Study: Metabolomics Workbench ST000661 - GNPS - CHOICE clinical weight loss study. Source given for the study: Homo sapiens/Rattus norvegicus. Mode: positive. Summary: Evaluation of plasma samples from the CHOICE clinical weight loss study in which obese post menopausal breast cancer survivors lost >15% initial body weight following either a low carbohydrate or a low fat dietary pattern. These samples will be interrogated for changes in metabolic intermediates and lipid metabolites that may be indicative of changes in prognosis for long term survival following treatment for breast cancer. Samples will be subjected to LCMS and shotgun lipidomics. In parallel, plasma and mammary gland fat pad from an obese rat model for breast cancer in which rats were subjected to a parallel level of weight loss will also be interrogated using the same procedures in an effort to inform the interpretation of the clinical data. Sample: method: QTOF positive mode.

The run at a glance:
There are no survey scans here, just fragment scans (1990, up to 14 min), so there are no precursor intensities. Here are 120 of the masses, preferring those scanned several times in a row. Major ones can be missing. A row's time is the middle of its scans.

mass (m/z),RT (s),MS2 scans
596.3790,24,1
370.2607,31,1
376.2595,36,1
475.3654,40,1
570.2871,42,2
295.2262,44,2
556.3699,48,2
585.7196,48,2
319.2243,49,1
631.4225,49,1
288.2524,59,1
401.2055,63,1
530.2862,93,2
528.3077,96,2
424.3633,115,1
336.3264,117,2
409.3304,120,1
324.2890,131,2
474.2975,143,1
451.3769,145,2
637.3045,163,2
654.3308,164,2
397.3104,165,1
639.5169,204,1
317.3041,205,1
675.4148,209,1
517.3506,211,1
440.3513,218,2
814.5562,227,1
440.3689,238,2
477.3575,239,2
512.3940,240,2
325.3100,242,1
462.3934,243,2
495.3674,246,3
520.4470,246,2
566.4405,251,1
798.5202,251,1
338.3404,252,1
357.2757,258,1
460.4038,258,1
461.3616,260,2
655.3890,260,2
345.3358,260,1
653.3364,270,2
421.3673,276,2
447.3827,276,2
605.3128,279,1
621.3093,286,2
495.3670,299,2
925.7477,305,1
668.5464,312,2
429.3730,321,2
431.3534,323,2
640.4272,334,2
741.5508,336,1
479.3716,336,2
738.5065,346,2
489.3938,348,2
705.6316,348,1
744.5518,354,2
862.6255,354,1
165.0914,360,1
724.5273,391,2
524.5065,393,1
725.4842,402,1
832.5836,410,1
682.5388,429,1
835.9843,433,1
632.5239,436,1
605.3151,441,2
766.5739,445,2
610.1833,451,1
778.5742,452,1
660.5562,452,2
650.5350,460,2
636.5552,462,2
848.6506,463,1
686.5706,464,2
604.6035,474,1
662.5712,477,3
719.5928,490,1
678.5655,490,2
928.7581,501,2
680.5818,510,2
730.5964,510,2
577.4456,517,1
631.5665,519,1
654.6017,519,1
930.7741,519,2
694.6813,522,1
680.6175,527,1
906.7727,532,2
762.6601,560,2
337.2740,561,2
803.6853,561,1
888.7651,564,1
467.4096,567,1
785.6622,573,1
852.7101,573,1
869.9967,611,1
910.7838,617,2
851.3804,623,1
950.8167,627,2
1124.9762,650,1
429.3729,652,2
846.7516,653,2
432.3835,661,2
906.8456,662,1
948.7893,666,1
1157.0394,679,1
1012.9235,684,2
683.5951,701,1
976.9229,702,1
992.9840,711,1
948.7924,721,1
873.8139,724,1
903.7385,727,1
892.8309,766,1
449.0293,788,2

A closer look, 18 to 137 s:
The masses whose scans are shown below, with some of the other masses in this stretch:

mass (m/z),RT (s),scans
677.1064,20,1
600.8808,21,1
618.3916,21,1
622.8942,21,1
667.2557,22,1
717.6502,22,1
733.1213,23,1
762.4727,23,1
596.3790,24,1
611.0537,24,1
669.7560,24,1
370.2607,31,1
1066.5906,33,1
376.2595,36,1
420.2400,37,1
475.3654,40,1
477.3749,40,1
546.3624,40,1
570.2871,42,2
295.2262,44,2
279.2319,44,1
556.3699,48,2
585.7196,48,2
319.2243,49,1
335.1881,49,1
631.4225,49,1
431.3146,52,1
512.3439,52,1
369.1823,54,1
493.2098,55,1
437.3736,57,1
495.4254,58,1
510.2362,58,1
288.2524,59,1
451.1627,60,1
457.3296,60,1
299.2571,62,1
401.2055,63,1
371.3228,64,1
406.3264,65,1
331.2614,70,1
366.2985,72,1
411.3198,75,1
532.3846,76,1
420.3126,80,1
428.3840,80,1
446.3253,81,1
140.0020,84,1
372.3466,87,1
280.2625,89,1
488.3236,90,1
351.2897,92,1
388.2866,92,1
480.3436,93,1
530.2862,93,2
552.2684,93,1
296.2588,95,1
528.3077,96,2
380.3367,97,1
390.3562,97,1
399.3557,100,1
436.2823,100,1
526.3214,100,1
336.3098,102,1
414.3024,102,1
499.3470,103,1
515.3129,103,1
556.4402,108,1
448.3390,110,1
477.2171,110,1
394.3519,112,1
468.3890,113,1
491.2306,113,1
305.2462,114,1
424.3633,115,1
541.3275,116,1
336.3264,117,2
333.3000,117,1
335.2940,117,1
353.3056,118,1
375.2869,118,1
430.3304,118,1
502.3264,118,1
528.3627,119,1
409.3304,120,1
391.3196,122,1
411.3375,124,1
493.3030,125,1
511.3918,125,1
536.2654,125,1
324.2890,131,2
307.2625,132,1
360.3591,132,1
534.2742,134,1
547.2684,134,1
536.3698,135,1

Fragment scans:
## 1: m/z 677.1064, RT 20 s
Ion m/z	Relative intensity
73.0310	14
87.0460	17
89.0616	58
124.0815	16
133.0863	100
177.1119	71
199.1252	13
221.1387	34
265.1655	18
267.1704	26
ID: Low-mass fragments fit 133.0863 C6H13O3+. Possible markers: 133.0863 (polyethylene glycol unit). Formula: undetermined. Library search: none.

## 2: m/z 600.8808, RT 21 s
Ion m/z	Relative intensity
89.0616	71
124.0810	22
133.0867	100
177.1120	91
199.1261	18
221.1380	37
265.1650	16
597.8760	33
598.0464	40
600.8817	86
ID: Low-mass fragments fit 133.0867 C6H13O3+. Possible markers: 133.0867 (polyethylene glycol unit). Formula: undetermined. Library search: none.

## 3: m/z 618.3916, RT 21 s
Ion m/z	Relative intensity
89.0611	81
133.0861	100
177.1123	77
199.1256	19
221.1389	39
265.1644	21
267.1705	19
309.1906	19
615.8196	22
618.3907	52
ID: Formula: undetermined. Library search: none.

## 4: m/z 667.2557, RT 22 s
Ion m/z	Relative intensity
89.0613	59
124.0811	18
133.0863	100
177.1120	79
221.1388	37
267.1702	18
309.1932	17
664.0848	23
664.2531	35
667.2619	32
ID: Low-mass fragments fit 133.0863 C6H13O3+. Possible markers: 133.0863 (polyethylene glycol unit). Formula: undetermined. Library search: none.

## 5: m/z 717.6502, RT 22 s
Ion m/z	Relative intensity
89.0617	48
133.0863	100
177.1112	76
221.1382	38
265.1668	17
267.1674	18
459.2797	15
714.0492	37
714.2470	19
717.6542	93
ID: Low-mass fragments fit 133.0863 C6H13O3+. Possible markers: 133.0863 (polyethylene glycol unit). Formula: undetermined. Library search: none.

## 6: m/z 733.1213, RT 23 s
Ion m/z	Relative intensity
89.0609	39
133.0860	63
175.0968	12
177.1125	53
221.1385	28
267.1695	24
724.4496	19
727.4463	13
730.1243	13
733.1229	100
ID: Formula: undetermined. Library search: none.

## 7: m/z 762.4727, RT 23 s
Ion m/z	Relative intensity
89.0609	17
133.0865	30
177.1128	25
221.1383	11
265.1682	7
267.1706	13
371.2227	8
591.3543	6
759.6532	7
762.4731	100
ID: Low-mass fragments fit 133.0865 C6H13O3+. Possible markers: 133.0865 (polyethylene glycol unit). Formula: undetermined. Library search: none.

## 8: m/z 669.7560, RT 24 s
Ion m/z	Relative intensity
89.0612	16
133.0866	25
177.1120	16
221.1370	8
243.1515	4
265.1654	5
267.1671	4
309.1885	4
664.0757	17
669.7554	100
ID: Low-mass fragments fit 133.0866 C6H13O3+. Possible markers: 133.0866 (polyethylene glycol unit). Formula: undetermined. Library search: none.

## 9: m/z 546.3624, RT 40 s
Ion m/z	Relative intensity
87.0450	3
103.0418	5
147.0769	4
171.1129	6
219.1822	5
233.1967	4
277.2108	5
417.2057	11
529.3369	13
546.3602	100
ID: Losses from the precursor: NH3 to 529.3369. Low-mass fragments fit 87.0450 C4H7O2+. Formula: undetermined. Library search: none.

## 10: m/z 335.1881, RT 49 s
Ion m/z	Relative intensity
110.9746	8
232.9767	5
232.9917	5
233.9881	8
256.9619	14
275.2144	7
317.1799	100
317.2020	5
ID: Losses from the precursor: H2O to 317.1799. Formula candidates: C16H31O5S+, score 0.18; C19H28ClN2O+, score 0.10. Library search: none.

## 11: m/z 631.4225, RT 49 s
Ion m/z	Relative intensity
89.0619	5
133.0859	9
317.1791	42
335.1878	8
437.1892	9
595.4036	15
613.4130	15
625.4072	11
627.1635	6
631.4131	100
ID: Losses from the precursor: H2O to 613.4130, 2 H2O to 595.4036. Formula: undetermined. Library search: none.

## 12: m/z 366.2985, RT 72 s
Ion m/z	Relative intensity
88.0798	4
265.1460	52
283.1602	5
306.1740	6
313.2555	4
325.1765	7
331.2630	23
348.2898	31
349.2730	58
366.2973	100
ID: Losses from the precursor: NH3 to 349.2730, H2O to 348.2898, H2O + NH3 to 331.2630. Formula: undetermined. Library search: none.

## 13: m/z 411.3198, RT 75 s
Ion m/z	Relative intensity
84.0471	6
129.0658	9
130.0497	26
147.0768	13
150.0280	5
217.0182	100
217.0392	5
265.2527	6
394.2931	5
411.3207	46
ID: Low-mass fragments fit 147.0768 C5H11N2O3+, 130.0497 C5H8NO3+, 129.0658 C5H9N2O2+. Formula: undetermined. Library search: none.

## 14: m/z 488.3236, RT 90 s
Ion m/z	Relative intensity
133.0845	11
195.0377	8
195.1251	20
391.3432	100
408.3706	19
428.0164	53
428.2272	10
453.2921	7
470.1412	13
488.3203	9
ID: [M+NH4]+ of C22H46O8S; a weak lead is CCCCCCCCCCCCCCOCCOCCOCCOCCOS(=O)(=O)O or something close to it. Confidence 0.55.
Peaks:
195.1251 C11H17NO2+•
391.3432 C22H47O5+ (H3NO3S lost)
488.3203 C22H50NO8S+ (precursor)

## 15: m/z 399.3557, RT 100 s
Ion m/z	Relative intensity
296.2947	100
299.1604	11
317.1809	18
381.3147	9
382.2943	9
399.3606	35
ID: Likely pendecamaine, CCCCCCCCCCCCCCCC(=O)NCCC[N+](C)(C)CC(=O)[O-] or a close isomer (C23H46N2O3, [M+H]+). Confidence 0.79.
Peaks:
296.2947 C19H38NO+
399.3606 C23H47N2O3+ (precursor)

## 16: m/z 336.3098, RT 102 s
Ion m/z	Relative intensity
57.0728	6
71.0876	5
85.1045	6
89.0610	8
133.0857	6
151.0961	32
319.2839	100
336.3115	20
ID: [M+NH4]+ of C18H38O4; a weak lead is Triethylene Glycol Monododecyl Ether, CCCCCCCCCCCCOCCOCCOCCO or something close to it. Confidence 0.66.
Peaks:
151.0961 C6H15O4+
319.2839 C18H39O4+ (NH3 lost)
336.3115 C18H42NO4+ (precursor)

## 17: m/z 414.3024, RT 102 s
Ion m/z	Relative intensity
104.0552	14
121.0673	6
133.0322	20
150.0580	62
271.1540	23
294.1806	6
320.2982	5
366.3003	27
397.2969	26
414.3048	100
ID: A weak lead: FA 18:1 amide of methionine, C23H43NO3S, [M+H]+. Confidence 0.60.
Peaks:
133.0322 C5H9O2S+
150.0580 C5H12NO2S+
366.3003 C22H40NO3+ (CH4S lost)
414.3048 C23H44NO3S+ (precursor)

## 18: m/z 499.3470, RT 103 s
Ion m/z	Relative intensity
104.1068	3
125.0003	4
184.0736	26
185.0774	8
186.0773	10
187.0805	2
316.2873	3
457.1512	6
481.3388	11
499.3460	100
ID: Losses from the precursor: H2O to 481.3388. Low-mass fragments fit 104.1068 C5H14NO+. Formula: undetermined. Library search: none.

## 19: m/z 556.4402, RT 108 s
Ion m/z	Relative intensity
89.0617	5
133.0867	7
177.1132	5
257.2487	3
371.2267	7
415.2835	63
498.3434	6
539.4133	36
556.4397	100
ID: Ion formula C28H62NO9+; adduct and structure open.

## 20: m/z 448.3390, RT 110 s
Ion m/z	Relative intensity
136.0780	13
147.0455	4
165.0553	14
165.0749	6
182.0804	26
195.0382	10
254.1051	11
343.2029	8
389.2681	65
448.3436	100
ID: Losses from the precursor: C3H9N to 389.2681. Formula candidates: C27H46NO4+, score 0.64. If right, neutral C27H45NO4, [M+H]+. If C27H46NO4+: assigned ions: 389.2681 C24H37O4+, 182.0804 C9H12NO3+, 165.0553 C9H9O3+. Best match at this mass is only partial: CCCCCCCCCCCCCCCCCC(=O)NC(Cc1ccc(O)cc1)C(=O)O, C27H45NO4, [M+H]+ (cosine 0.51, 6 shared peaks).

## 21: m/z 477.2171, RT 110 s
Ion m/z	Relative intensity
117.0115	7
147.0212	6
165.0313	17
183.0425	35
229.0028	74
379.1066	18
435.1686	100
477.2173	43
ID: Best ion formula, uncertain: C22H39O7P2+. Confidence 0.74.
Peaks:
147.0212 C5H8O3P+
165.0313 C5H10O4P+
229.0028 C5H11O6P2+
379.1066 C15H25O7P2+ (C7H14 lost)
435.1686 C19H33O7P2+ (C3H6 lost)
477.2173 C22H39O7P2+ (precursor)

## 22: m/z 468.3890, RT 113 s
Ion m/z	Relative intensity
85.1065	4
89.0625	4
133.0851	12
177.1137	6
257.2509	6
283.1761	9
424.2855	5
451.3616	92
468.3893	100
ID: Likely formula C24H50O7 ([M+NH4]+, ion C24H54NO7+). This scan alone may not settle the call. Confidence 0.91.
Candidates for C24H50O7 [M+NH4]+, with the chance of each:
Hexaethylene glycol monododecyl ether, CCCCCCCCCCCCOCCOCCOCCOCCOCCOCCO, p=0.47
none of these, p=0.53
Peaks:
283.1761 C12H27O7+
451.3616 C24H51O7+ (NH3 lost)
468.3893 C24H54NO7+ (precursor)

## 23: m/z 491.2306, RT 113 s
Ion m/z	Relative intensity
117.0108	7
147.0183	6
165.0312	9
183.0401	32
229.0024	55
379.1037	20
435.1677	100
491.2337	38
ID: Best ion formula, uncertain: C23H41O7P2+.

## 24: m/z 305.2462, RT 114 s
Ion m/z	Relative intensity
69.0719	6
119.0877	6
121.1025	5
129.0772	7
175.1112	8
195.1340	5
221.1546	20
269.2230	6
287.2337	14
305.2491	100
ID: Ion formula C20H33O2+; adduct and structure open.

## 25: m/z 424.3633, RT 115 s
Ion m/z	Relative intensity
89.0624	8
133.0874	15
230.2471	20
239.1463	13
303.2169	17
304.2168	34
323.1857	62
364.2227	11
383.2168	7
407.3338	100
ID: Ion formula C22H50NO6+; adduct and structure open. This scan alone may not settle the call.

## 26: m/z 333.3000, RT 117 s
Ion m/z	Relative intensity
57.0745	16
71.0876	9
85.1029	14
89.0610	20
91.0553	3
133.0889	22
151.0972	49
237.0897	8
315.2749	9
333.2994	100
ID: Ion formula C19H41O4+; adduct and structure open. This scan alone may not settle the call.

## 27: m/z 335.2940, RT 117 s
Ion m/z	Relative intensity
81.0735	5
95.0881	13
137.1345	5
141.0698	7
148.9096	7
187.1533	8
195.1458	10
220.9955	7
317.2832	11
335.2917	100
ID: Losses from the precursor: H2O to 317.2832. Formula: undetermined. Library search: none.

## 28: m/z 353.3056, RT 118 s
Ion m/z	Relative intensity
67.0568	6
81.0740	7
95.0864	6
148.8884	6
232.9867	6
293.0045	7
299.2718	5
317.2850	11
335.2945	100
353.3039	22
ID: Losses from the precursor: 2 H2O to 317.2850. Formula candidates: C22H41O3+, score 0.92. If C22H41O3+: assigned ions: 335.2945 C22H39O2+, 317.2850 C22H37O+, 95.0864 C7H11+. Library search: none.

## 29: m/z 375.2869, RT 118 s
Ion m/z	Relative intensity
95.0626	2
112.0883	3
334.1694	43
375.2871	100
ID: Best ion formula, uncertain: C22H40NaO3+. Another ion of the same compound would help confirm this.

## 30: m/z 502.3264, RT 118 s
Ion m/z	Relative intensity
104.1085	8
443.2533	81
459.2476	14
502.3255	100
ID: Probably LPC O-16:1, C24H50NO6P, as [M+Na]+. Confidence 0.83.
Peaks:
443.2533 C21H41NaO6P+ (C3H9N lost)
502.3255 C24H50NNaO6P+ (precursor)

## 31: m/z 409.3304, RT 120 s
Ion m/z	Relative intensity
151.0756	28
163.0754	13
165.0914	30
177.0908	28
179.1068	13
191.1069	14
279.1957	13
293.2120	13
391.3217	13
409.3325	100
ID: Best ion formula, uncertain: C25H45O4+. This scan alone may not settle the call. Confidence 0.78.
Peaks:
151.0756 C9H11O2+
163.0754 C10H11O2+
165.0914 C10H13O2+
177.0908 C11H13O2+
179.1068 C11H15O2+
191.1069 C12H15O2+
279.1957 C17H27O3+
293.2120 C18H29O3+
391.3217 C25H43O3+ (H2O lost)
409.3325 C25H45O4+ (precursor)

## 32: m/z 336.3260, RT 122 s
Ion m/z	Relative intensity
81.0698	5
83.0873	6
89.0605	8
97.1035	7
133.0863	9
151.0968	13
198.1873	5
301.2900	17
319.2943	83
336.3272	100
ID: Best ion formula, uncertain: C22H42NO+.

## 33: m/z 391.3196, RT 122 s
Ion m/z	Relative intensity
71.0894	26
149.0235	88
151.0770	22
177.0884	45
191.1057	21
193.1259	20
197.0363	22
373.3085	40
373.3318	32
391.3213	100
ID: Best ion formula, uncertain: C25H43O3+.

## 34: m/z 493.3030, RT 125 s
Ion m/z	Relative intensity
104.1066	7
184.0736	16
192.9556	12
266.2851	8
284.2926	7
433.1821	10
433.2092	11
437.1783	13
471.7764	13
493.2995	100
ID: Low-mass fragments fit 104.1066 C5H14NO+. Possible markers: 104.1066 (choline). Formula: undetermined. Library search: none.

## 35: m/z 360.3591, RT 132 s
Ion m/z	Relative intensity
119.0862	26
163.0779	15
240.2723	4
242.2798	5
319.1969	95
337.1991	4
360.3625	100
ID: Best ion formula, uncertain: C25H46N+.

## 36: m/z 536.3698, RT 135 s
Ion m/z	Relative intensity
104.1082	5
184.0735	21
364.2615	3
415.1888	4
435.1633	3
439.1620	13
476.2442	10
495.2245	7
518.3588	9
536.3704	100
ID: Lipid: LPC 19:1 (C27H54NO7P, [M+H]+).
Peaks:
184.0735 C5H15NO4P+
364.2615 C18H39NO4P+
518.3588 C27H53NO6P+ (H2O lost)
536.3704 C27H55NO7P+ (precursor)

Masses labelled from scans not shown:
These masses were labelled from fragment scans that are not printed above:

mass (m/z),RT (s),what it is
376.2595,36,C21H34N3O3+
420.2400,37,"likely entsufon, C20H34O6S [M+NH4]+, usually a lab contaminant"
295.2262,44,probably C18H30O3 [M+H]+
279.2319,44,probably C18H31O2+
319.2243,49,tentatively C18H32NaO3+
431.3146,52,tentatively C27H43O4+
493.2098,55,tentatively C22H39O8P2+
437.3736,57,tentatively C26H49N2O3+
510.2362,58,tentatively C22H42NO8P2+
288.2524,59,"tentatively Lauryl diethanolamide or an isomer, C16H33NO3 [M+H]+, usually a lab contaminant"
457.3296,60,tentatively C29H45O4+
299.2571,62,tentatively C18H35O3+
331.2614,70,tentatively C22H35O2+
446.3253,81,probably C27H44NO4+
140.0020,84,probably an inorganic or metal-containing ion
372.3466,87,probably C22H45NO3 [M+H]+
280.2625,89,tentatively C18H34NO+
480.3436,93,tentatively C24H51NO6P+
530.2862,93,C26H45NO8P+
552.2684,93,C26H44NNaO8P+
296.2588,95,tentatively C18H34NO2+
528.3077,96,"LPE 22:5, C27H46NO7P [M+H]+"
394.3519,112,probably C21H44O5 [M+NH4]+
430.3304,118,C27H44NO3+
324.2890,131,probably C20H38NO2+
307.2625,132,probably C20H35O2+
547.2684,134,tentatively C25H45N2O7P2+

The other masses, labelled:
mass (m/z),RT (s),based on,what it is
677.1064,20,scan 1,unknown
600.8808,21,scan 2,unknown
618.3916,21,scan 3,unknown
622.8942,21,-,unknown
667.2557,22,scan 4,unknown
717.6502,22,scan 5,unknown
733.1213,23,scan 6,unknown
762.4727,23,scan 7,unknown
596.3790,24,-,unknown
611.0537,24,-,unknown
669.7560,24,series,"likely an ethoxylated polymer, one of a series with steps of C2H4O"
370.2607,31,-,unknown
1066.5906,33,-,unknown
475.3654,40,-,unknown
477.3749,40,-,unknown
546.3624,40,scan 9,unknown
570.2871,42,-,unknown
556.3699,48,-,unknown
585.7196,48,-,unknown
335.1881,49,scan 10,unknown
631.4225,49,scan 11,unknown
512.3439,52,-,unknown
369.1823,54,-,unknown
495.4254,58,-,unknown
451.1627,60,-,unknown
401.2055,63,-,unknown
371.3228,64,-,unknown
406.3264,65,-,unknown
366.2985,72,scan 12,unknown
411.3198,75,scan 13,unknown
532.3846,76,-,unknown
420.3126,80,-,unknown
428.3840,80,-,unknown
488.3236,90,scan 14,"tentatively CCCCCCCCCCCCCCOCCOCCOCCOCCOS(=O)(=O)O or an isomer, C22H46O8S [M+NH4]+, usually a lab contaminant"
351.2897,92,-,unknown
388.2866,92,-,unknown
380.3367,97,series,"likely an ethoxylated polymer, one of a series with steps of C2H4O"
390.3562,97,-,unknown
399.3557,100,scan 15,"likely pendecamaine or an isomer, C23H46N2O3 [M+H]+, usually a lab contaminant"
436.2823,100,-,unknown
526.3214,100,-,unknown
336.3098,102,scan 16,"tentatively Triethylene Glycol Monododecyl Ether or an isomer, C18H38O4 [M+NH4]+, usually a lab contaminant"
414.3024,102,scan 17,"tentatively FA 18:1 amide of methionine, C23H43NO3S [M+H]+"
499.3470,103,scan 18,unknown
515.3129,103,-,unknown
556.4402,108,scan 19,"probably C28H62NO9+, in a PEG-type series, so probably a contaminant"
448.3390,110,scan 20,unknown
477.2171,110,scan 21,tentatively C22H39O7P2+
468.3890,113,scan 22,"probably C24H50O7 [M+NH4]+, in a PEG-type series, so probably a contaminant"
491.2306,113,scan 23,tentatively C23H41O7P2+
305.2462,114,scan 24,probably C20H33O2+
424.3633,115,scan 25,"probably C22H50NO6+, in a PEG-type series, so probably a contaminant"
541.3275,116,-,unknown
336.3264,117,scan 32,tentatively C22H42NO+
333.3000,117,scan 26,probably C19H41O4+
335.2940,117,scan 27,unknown
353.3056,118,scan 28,unknown
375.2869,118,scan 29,tentatively C22H40NaO3+
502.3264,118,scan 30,"likely LPC O-16:1, C24H50NO6P [M+Na]+"
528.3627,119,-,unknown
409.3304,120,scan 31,tentatively C25H45O4+
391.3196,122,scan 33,tentatively C25H43O3+
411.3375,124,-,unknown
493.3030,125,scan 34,unknown
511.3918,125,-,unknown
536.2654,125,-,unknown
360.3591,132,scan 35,tentatively C25H46N+
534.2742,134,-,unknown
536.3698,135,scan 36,"LPC 19:1, C27H54NO7P [M+H]+"